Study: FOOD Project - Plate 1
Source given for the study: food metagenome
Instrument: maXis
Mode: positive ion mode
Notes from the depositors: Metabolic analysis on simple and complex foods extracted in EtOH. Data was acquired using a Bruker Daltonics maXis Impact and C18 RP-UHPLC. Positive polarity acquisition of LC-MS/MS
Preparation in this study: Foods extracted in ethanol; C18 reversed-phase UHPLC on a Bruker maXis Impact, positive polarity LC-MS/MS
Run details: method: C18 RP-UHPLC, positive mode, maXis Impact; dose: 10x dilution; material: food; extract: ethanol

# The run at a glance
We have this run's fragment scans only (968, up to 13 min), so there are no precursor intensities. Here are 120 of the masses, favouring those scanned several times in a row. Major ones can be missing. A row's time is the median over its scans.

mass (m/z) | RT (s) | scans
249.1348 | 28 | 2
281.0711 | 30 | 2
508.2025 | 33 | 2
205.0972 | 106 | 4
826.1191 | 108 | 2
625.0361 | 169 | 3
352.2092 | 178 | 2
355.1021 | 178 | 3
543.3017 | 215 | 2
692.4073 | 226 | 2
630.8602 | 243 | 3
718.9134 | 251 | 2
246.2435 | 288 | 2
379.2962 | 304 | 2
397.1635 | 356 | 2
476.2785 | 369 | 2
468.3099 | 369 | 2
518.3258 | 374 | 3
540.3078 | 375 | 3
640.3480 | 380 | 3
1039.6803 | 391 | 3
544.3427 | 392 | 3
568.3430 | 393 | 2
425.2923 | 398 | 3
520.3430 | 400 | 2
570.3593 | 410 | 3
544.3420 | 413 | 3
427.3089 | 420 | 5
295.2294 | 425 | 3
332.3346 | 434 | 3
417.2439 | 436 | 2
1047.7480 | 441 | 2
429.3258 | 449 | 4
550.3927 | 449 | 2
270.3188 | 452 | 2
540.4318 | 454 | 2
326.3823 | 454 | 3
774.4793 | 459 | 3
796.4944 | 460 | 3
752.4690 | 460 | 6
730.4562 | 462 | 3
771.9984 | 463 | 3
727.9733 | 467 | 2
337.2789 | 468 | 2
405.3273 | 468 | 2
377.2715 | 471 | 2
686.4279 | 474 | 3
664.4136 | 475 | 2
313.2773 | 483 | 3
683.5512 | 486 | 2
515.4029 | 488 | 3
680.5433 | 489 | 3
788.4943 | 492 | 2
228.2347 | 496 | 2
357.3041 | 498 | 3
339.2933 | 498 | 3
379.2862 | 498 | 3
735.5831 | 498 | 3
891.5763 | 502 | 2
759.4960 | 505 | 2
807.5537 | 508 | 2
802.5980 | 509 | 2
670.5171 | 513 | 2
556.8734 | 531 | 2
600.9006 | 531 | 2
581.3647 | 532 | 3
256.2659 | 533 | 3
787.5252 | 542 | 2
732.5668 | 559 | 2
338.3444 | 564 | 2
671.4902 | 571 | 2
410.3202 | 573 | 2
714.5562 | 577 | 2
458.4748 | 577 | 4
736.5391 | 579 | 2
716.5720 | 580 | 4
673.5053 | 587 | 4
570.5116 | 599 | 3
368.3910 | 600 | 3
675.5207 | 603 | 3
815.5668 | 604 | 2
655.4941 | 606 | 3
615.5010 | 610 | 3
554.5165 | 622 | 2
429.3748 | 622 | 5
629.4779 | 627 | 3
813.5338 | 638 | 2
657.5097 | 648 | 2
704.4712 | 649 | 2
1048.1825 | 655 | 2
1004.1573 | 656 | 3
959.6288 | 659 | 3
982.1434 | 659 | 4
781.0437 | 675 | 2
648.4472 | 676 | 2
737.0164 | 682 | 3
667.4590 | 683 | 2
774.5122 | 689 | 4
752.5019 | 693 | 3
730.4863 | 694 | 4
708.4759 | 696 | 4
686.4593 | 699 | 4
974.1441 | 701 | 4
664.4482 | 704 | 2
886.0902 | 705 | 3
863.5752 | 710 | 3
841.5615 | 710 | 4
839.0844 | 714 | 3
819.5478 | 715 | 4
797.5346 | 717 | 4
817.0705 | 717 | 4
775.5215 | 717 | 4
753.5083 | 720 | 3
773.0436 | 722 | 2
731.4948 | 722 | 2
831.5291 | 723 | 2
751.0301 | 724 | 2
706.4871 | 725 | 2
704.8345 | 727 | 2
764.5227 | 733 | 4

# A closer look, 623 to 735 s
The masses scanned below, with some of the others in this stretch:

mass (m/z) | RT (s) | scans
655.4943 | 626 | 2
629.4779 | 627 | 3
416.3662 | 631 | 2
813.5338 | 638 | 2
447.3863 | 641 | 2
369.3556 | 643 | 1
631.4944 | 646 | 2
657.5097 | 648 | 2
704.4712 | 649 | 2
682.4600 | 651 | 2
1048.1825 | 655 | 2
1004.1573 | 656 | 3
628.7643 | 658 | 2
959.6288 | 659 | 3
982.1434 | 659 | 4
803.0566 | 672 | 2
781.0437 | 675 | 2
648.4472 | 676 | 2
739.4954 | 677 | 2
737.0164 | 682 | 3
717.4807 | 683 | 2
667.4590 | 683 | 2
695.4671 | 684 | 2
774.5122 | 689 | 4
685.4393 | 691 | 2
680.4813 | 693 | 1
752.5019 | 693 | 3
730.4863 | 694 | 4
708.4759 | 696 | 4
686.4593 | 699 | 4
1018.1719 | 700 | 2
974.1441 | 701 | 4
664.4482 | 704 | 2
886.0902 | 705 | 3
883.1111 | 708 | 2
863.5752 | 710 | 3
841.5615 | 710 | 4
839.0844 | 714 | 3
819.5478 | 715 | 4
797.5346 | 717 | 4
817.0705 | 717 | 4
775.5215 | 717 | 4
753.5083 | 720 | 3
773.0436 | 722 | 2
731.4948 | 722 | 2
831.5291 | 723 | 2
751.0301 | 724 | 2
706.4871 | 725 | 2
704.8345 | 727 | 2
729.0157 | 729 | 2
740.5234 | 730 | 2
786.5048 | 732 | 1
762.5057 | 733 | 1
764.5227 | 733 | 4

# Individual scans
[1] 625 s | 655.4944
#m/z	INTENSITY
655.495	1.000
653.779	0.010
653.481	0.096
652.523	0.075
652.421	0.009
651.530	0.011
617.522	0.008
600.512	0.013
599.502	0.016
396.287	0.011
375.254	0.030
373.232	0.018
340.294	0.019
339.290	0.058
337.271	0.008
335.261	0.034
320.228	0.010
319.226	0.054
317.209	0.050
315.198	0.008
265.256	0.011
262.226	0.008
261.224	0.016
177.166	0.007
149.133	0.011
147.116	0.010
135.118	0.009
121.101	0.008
Tentative composition C39H68NaO6+. This scan alone may not settle the call.
Peaks:
- 135.118 = C10H15+
- 149.133 = C11H17+
- 261.224 = C18H29O+
- 315.198 = C20H27O3+
- 335.261 = C21H35O3+
- 373.232 = C21H34NaO4+
- 655.495 = precursor

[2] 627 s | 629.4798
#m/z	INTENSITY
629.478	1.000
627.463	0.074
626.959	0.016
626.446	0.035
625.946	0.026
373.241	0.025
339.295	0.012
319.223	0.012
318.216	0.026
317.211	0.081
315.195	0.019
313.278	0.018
Ion formula C37H66NaO6+; adduct and structure open. This scan alone may not settle the call.

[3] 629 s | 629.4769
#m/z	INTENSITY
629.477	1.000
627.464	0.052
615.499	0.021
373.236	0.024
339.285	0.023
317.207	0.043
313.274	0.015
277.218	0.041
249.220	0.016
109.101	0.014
Ion formula C37H66NaO6+; adduct and structure open. This scan alone may not settle the call.
Peaks:
- 277.218 = C18H29O2+
- 313.274 = C19H37O3+
- 317.207 = C18H30NaO3+
- 373.236 = C21H34NaO4+
- 629.477 = precursor

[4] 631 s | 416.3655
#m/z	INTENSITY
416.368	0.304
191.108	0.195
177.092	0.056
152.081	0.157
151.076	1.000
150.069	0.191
Candidate ion formulas, none certain: C26H46N3O+, score 0.30.

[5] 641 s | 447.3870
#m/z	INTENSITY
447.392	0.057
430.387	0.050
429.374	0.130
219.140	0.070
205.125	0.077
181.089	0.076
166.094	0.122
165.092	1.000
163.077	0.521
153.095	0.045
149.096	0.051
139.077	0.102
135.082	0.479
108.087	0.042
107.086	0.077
C29H51O3+; most likely C29H50O3 as [M+H]+. No structure assigned. Likely class: Prenol lipids.
Ranked candidates for C29H50O3 [M+H]+:
- Tocopherylquinone, CC1=C(C)C(=O)C(CCC(C)(O)CCCC(C)CCCC(C)CCCC(C)C)=C(C)C1=O (0.50)
- CC1=C(C)C(=O)C2(CCC(C)CCCC(C)CCCC(C)CCCC(C)C)OC2(C)C1=O (0.06)
- CC1=C(C)C2=C(CCC(C)(CCCC(C)CCCC(C)CCCC(C)C)O2)C(C)(O)C1=O (0.06)
- Cc1c(O)c(C)c2c(c1CO)OC(C)(CCCC(C)CCCC(C)CCCC(C)C)CC2 (0.05)
- CC1=C(C)C(C)(O)C(=O)C2=C1OC(C)(CCCC(C)CCCC(C)CCCC(C)C)CC2 (0.04)
- something else (0.29)
Peaks:
- 107.086 = C8H11+
- 135.082 = C9H11O+
- 139.077 = C8H11O2+
- 149.096 = C10H13O+
- 165.092 = C10H13O2+
- 205.125 = C13H17O2+
- 219.140 = C14H19O2+
- 429.374 = C29H49O2+

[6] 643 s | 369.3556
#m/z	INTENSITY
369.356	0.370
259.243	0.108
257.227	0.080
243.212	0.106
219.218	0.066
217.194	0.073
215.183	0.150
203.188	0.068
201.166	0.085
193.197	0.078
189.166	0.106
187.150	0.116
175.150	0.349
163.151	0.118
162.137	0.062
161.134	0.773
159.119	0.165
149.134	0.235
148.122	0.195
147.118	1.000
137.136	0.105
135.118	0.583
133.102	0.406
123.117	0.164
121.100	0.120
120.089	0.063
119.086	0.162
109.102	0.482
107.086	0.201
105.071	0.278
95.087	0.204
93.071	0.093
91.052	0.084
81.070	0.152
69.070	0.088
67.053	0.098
Tentative composition C27H45+. Likely class: Steroids and steroid derivatives. This scan alone may not settle the call.
Ranked candidates for C27H48O2 [M+H-2H2O]+:
- 5-beta-cholestan-3-beta,6-beta-diol, CC(C)CCCC(C)C1CCC2C3CC(O)C4CC(O)CCC4(C)C3CCC12C (0.10)
- CC(C)CCCC(C)C1CCC2C3CCC4CC(O)CC(O)C4(C)C3CCC12C (0.05)
- 5beta-cholestane-3alpha,7alpha-diol, CC(C)CCCC(C)C1CCC2C3C(O)CC4CC(O)CCC4(C)C3CCC12C (0.04)
- 5alpha-Hydroxycholesterol, CC(C)CCCC(C)C1CCC2C3CCC4(O)CC(O)CCC4(C)C3CCC12C (0.04)
- something else (0.77)
Peaks:
- 67.053 = C5H7+
- 69.070 = C5H9+
- 81.070 = C6H9+
- 91.052 = C7H7+
- 93.071 = C7H9+
- 95.087 = C7H11+
- 105.071 = C8H9+
- 107.086 = C8H11+
- 109.102 = C8H13+
- 119.086 = C9H11+
- 121.100 = C9H13+
- 123.117 = C9H15+
- 133.102 = C10H13+
- 135.118 = C10H15+
- 147.118 = C11H15+
- 149.134 = C11H17+
- 161.134 = C12H17+
- 175.150 = C13H19+
- 193.197 = C14H25+
- 201.166 = C15H21+
- 217.194 = C16H25+
- 243.212 = C18H27+
- 257.227 = C19H29+
- 259.243 = C19H31+
- 369.356 = precursor

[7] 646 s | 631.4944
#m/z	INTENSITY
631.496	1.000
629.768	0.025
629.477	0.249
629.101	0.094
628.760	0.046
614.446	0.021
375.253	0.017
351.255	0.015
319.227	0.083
Ion formula C37H68NaO6+; adduct and structure open.

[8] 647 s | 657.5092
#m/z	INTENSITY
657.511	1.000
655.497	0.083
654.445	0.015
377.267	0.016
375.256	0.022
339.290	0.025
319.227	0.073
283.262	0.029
Ion formula C39H70NaO6+; adduct and structure open. Likely class: Glycerolipids.
Peaks:
- 283.262 = C18H35O2+
- 375.256 = C23H35O4+
- 657.511 = precursor

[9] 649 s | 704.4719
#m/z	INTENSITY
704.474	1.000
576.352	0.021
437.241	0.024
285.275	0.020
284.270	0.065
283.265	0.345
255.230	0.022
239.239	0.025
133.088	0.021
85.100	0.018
By mass alone: 85.100 C6H13+. Candidate ion formulas, none certain: C40H66NO9+, score 0.10.

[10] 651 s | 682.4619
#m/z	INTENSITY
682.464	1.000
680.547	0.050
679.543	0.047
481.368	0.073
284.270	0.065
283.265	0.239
Candidate ion formulas, none certain: C48H60NO2+, score 0.10.

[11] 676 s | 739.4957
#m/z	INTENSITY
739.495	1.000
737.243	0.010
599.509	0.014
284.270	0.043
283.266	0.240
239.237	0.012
Candidate ion formulas, none certain: C41H72O9P+, score 0.12.

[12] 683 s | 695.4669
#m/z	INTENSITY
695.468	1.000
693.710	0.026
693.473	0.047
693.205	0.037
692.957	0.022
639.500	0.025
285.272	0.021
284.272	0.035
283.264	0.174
Candidate ion formulas, none certain: C39H68O8P+, score 0.19.

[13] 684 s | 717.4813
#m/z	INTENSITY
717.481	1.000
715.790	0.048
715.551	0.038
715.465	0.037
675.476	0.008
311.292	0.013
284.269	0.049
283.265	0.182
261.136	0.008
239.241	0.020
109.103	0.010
Candidate ion formulas, none certain: C38H69O12+, score 0.13.

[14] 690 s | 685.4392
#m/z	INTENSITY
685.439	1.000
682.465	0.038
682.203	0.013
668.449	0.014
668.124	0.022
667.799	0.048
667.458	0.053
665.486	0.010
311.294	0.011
Tentative composition C42H63NaO4P+. This ion alone may not settle the call.

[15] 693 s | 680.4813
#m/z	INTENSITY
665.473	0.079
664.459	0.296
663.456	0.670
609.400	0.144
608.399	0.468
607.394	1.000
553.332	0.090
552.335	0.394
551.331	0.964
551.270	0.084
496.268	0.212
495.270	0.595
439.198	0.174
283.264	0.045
[M+NH4]+ of C42H63O4P, probably Tris(2,4-di-tert-butylphenyl)phosphate, CC(C)(C)c1ccc(OP(=O)(Oc2ccc(C(C)(C)C)cc2C(C)(C)C)Oc2ccc(C(C)(C)C)cc2C(C)(C)C)c(C(C)(C)C)c1. Likely class: Organic phosphoric acids and derivatives.
Ranked candidates for C42H63O4P [M+NH4]+:
- Tris(2,4-di-tert-butylphenyl)phosphate, CC(C)(C)c1ccc(OP(=O)(Oc2ccc(C(C)(C)C)cc2C(C)(C)C)Oc2ccc(C(C)(C)C)cc2C(C)(C)C)c(C(C)(C)C)c1 (0.80)
- something else (0.20)
Peaks:
- 439.198 = C26H32O4P+
- 495.270 = C30H40O4P+
- 551.331 = C34H48O4P+
- 607.394 = C38H56O4P+
- 663.456 = C42H64O4P+

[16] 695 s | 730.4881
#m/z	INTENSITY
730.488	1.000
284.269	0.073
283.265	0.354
Candidate ion formulas, none certain: C42H68NO9+, score 0.12; C49H64NO4+, score 0.11.

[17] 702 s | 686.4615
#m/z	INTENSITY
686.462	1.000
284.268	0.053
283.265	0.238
Candidate ion formulas, none certain: C40H64NO8+, score 0.14.

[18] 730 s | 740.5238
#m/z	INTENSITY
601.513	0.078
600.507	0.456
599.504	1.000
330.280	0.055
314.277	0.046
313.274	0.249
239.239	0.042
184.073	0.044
Fragments are those of a phosphatidylethanolamine. Mass fits PE 36:4, C41H74NO8P, as [M+H]+.
Peaks:
- 239.239 = C16H31O+
- 313.274 = C19H37O3+
- 330.280 = C22H36NO+
- 599.504 = C39H67O4+

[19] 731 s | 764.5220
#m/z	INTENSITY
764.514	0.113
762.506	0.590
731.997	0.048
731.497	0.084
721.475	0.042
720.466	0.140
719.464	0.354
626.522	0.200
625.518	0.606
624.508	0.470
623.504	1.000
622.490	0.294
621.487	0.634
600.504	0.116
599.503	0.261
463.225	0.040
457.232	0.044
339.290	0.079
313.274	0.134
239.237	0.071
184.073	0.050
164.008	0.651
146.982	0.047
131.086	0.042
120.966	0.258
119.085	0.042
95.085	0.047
C43H75NO8P+; most likely C43H74NO8P as [M+H]+. No structure assigned.
Peaks:
- 95.085 = C7H11+
- 119.085 = C9H11+
- 131.086 = C10H11+
- 184.073 = C5H15NO4P+
- 239.237 = C16H31O+
- 313.274 = C19H37O3+
- 339.290 = C21H39O3+
- 457.232 = C23H38O7P+
- 463.225 = C25H36O6P+
- 599.503 = C39H67O4+
- 623.504 = C41H67O4+
- 719.464 = C41H68O8P+
- 721.475 = C41H70O8P+
- 764.514 = precursor

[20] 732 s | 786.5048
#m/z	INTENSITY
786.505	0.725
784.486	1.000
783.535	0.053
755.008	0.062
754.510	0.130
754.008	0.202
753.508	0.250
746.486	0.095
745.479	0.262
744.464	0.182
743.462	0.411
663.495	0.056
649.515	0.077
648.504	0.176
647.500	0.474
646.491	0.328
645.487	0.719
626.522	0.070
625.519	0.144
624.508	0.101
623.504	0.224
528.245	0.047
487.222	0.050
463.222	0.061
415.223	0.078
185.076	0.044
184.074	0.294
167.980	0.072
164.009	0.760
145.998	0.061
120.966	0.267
Elutes with scan 19, and together they fit one molecule, C43H74NO8P, as [M+H]+ there and [M+Na]+ here. That would make the ion C43H74NNaO8P+.
Peaks:
- 145.998 = C2H6NNaO3P+
- 164.009 = C2H8NNaO4P+
- 487.222 = C25H37NaO6P+
- 528.245 = C27H40NNaO6P+
- 743.462 = C41H69NaO8P+
- 786.505 = precursor

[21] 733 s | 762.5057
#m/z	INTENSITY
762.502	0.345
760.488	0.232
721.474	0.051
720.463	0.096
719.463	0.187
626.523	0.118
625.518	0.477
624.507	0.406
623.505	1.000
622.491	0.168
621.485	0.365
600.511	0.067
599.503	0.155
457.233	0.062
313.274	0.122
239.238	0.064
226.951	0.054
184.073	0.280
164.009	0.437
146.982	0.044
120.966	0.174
Elutes with scan 18, and the two masses fit one molecule, C41H74NO8P, as [M+H]+ there and [M+Na]+ here. That would make the ion C41H74NNaO8P+.
Peaks:
- 146.982 = C2H5NaO4P+
- 164.009 = C2H8NNaO4P+
- 239.238 = C16H31O+
- 313.274 = C19H37O3+
- 621.485 = C39H66NaO4+
- 625.518 = C39H70NaO4+
- 719.463 = C39H69NaO8P+
- 720.463 = C38H68NNaO8P+
- 762.502 = precursor

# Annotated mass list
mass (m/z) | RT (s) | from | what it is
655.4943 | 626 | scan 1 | tentatively C39H68NaO6+
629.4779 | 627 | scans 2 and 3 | probably C37H66NaO6+
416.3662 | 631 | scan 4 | unknown
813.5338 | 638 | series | likely a PEG-type polymer or detergent, in a series 44.026 Da apart in neutral mass
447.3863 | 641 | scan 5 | probably C29H50O3 [M+H]+
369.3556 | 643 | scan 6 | tentatively C27H45+
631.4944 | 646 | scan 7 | probably C37H68NaO6+
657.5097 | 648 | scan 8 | C39H70NaO6+
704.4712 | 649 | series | likely a PEG-type polymer or detergent, in a series 44.026 Da apart in neutral mass
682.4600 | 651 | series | likely a PEG-type polymer or detergent, in a series 44.026 Da apart in neutral mass
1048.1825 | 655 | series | likely a PEG-type polymer or detergent, in a series 44.026 Da apart in neutral mass
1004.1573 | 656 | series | likely a PEG-type polymer or detergent, in a series 44.026 Da apart in neutral mass
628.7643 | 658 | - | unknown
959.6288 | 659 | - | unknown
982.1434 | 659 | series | likely a PEG-type polymer or detergent, in a series 44.026 Da apart in neutral mass
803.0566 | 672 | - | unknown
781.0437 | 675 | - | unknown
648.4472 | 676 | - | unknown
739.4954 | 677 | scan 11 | unknown
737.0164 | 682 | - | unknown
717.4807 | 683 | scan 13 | unknown
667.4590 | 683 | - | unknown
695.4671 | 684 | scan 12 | unknown
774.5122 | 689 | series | likely a PEG-type polymer or detergent, in a series 44.026 Da apart in neutral mass
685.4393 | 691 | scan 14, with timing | probably [M+Na]+ of the molecule that gives 680.4813 (likely Tris(2,4-di-tert-butylphenyl)phosphate), usually a lab contaminant
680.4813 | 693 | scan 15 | likely Tris(2,4-di-tert-butylphenyl)phosphate, C42H63O4P [M+NH4]+, usually a lab contaminant
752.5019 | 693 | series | likely a PEG-type polymer or detergent, in a series 44.026 Da apart in neutral mass
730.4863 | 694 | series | likely a PEG-type polymer or detergent, in a series 44.026 Da apart in neutral mass
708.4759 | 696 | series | likely a PEG-type polymer or detergent, in a series 44.026 Da apart in neutral mass
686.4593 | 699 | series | likely a PEG-type polymer or detergent, in a series 44.026 Da apart in neutral mass
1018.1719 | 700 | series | likely a PEG-type polymer or detergent, in a series 44.026 Da apart in neutral mass
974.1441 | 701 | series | likely a PEG-type polymer or detergent, in a series 44.026 Da apart in neutral mass
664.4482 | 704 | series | likely a PEG-type polymer or detergent, in a series 44.026 Da apart in neutral mass
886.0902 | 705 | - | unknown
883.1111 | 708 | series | likely a PEG-type polymer or detergent, in a series 44.026 Da apart in neutral mass
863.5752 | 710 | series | likely a PEG-type polymer or detergent, in a series 44.026 Da apart in neutral mass
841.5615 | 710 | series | likely a PEG-type polymer or detergent, in a series 44.026 Da apart in neutral mass
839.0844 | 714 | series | likely a PEG-type polymer or detergent, in a series 44.026 Da apart in neutral mass
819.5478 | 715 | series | likely a PEG-type polymer or detergent, in a series 44.026 Da apart in neutral mass
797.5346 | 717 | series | likely a PEG-type polymer or detergent, in a series 44.026 Da apart in neutral mass
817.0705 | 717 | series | likely a PEG-type polymer or detergent, in a series 44.026 Da apart in neutral mass
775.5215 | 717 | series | likely a PEG-type polymer or detergent, in a series 44.026 Da apart in neutral mass
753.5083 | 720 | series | likely a PEG-type polymer or detergent, in a series 44.026 Da apart in neutral mass
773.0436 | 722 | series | likely a PEG-type polymer or detergent, in a series 44.026 Da apart in neutral mass
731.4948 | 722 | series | likely a PEG-type polymer or detergent, in a series 44.026 Da apart in neutral mass
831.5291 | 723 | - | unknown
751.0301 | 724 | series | likely a PEG-type polymer or detergent, in a series 44.026 Da apart in neutral mass
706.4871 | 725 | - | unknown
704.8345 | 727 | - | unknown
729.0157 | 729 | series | likely a PEG-type polymer or detergent, in a series 44.026 Da apart in neutral mass
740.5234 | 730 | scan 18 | PE 36:4, C41H74NO8P [M+H]+
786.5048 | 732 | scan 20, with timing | probably [M+Na]+ of the molecule that gives 764.5227 (C43H74NO8P)
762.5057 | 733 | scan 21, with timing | probably [M+Na]+ of the molecule that gives 740.5234 (PE 36:4)
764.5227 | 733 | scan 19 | probably C43H74NO8P [M+H]+

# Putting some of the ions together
- At 693 s, 2 masses probably come from one molecule, likely Tris(2,4-di-tert-butylphenyl)phosphate (C42H63O4P), usually a lab contaminant: 680.4813 [M+NH4]+ and 685.4393 [M+Na]+.
- At 730 s, 2 masses probably come from one molecule, PE 36:4 (C41H74NO8P): 740.5234 [M+H]+ and 762.5057 [M+Na]+.
- At 733 s, 2 masses probably come from one molecule, C43H74NO8P: 764.5227 [M+H]+ and 786.5048 [M+Na]+.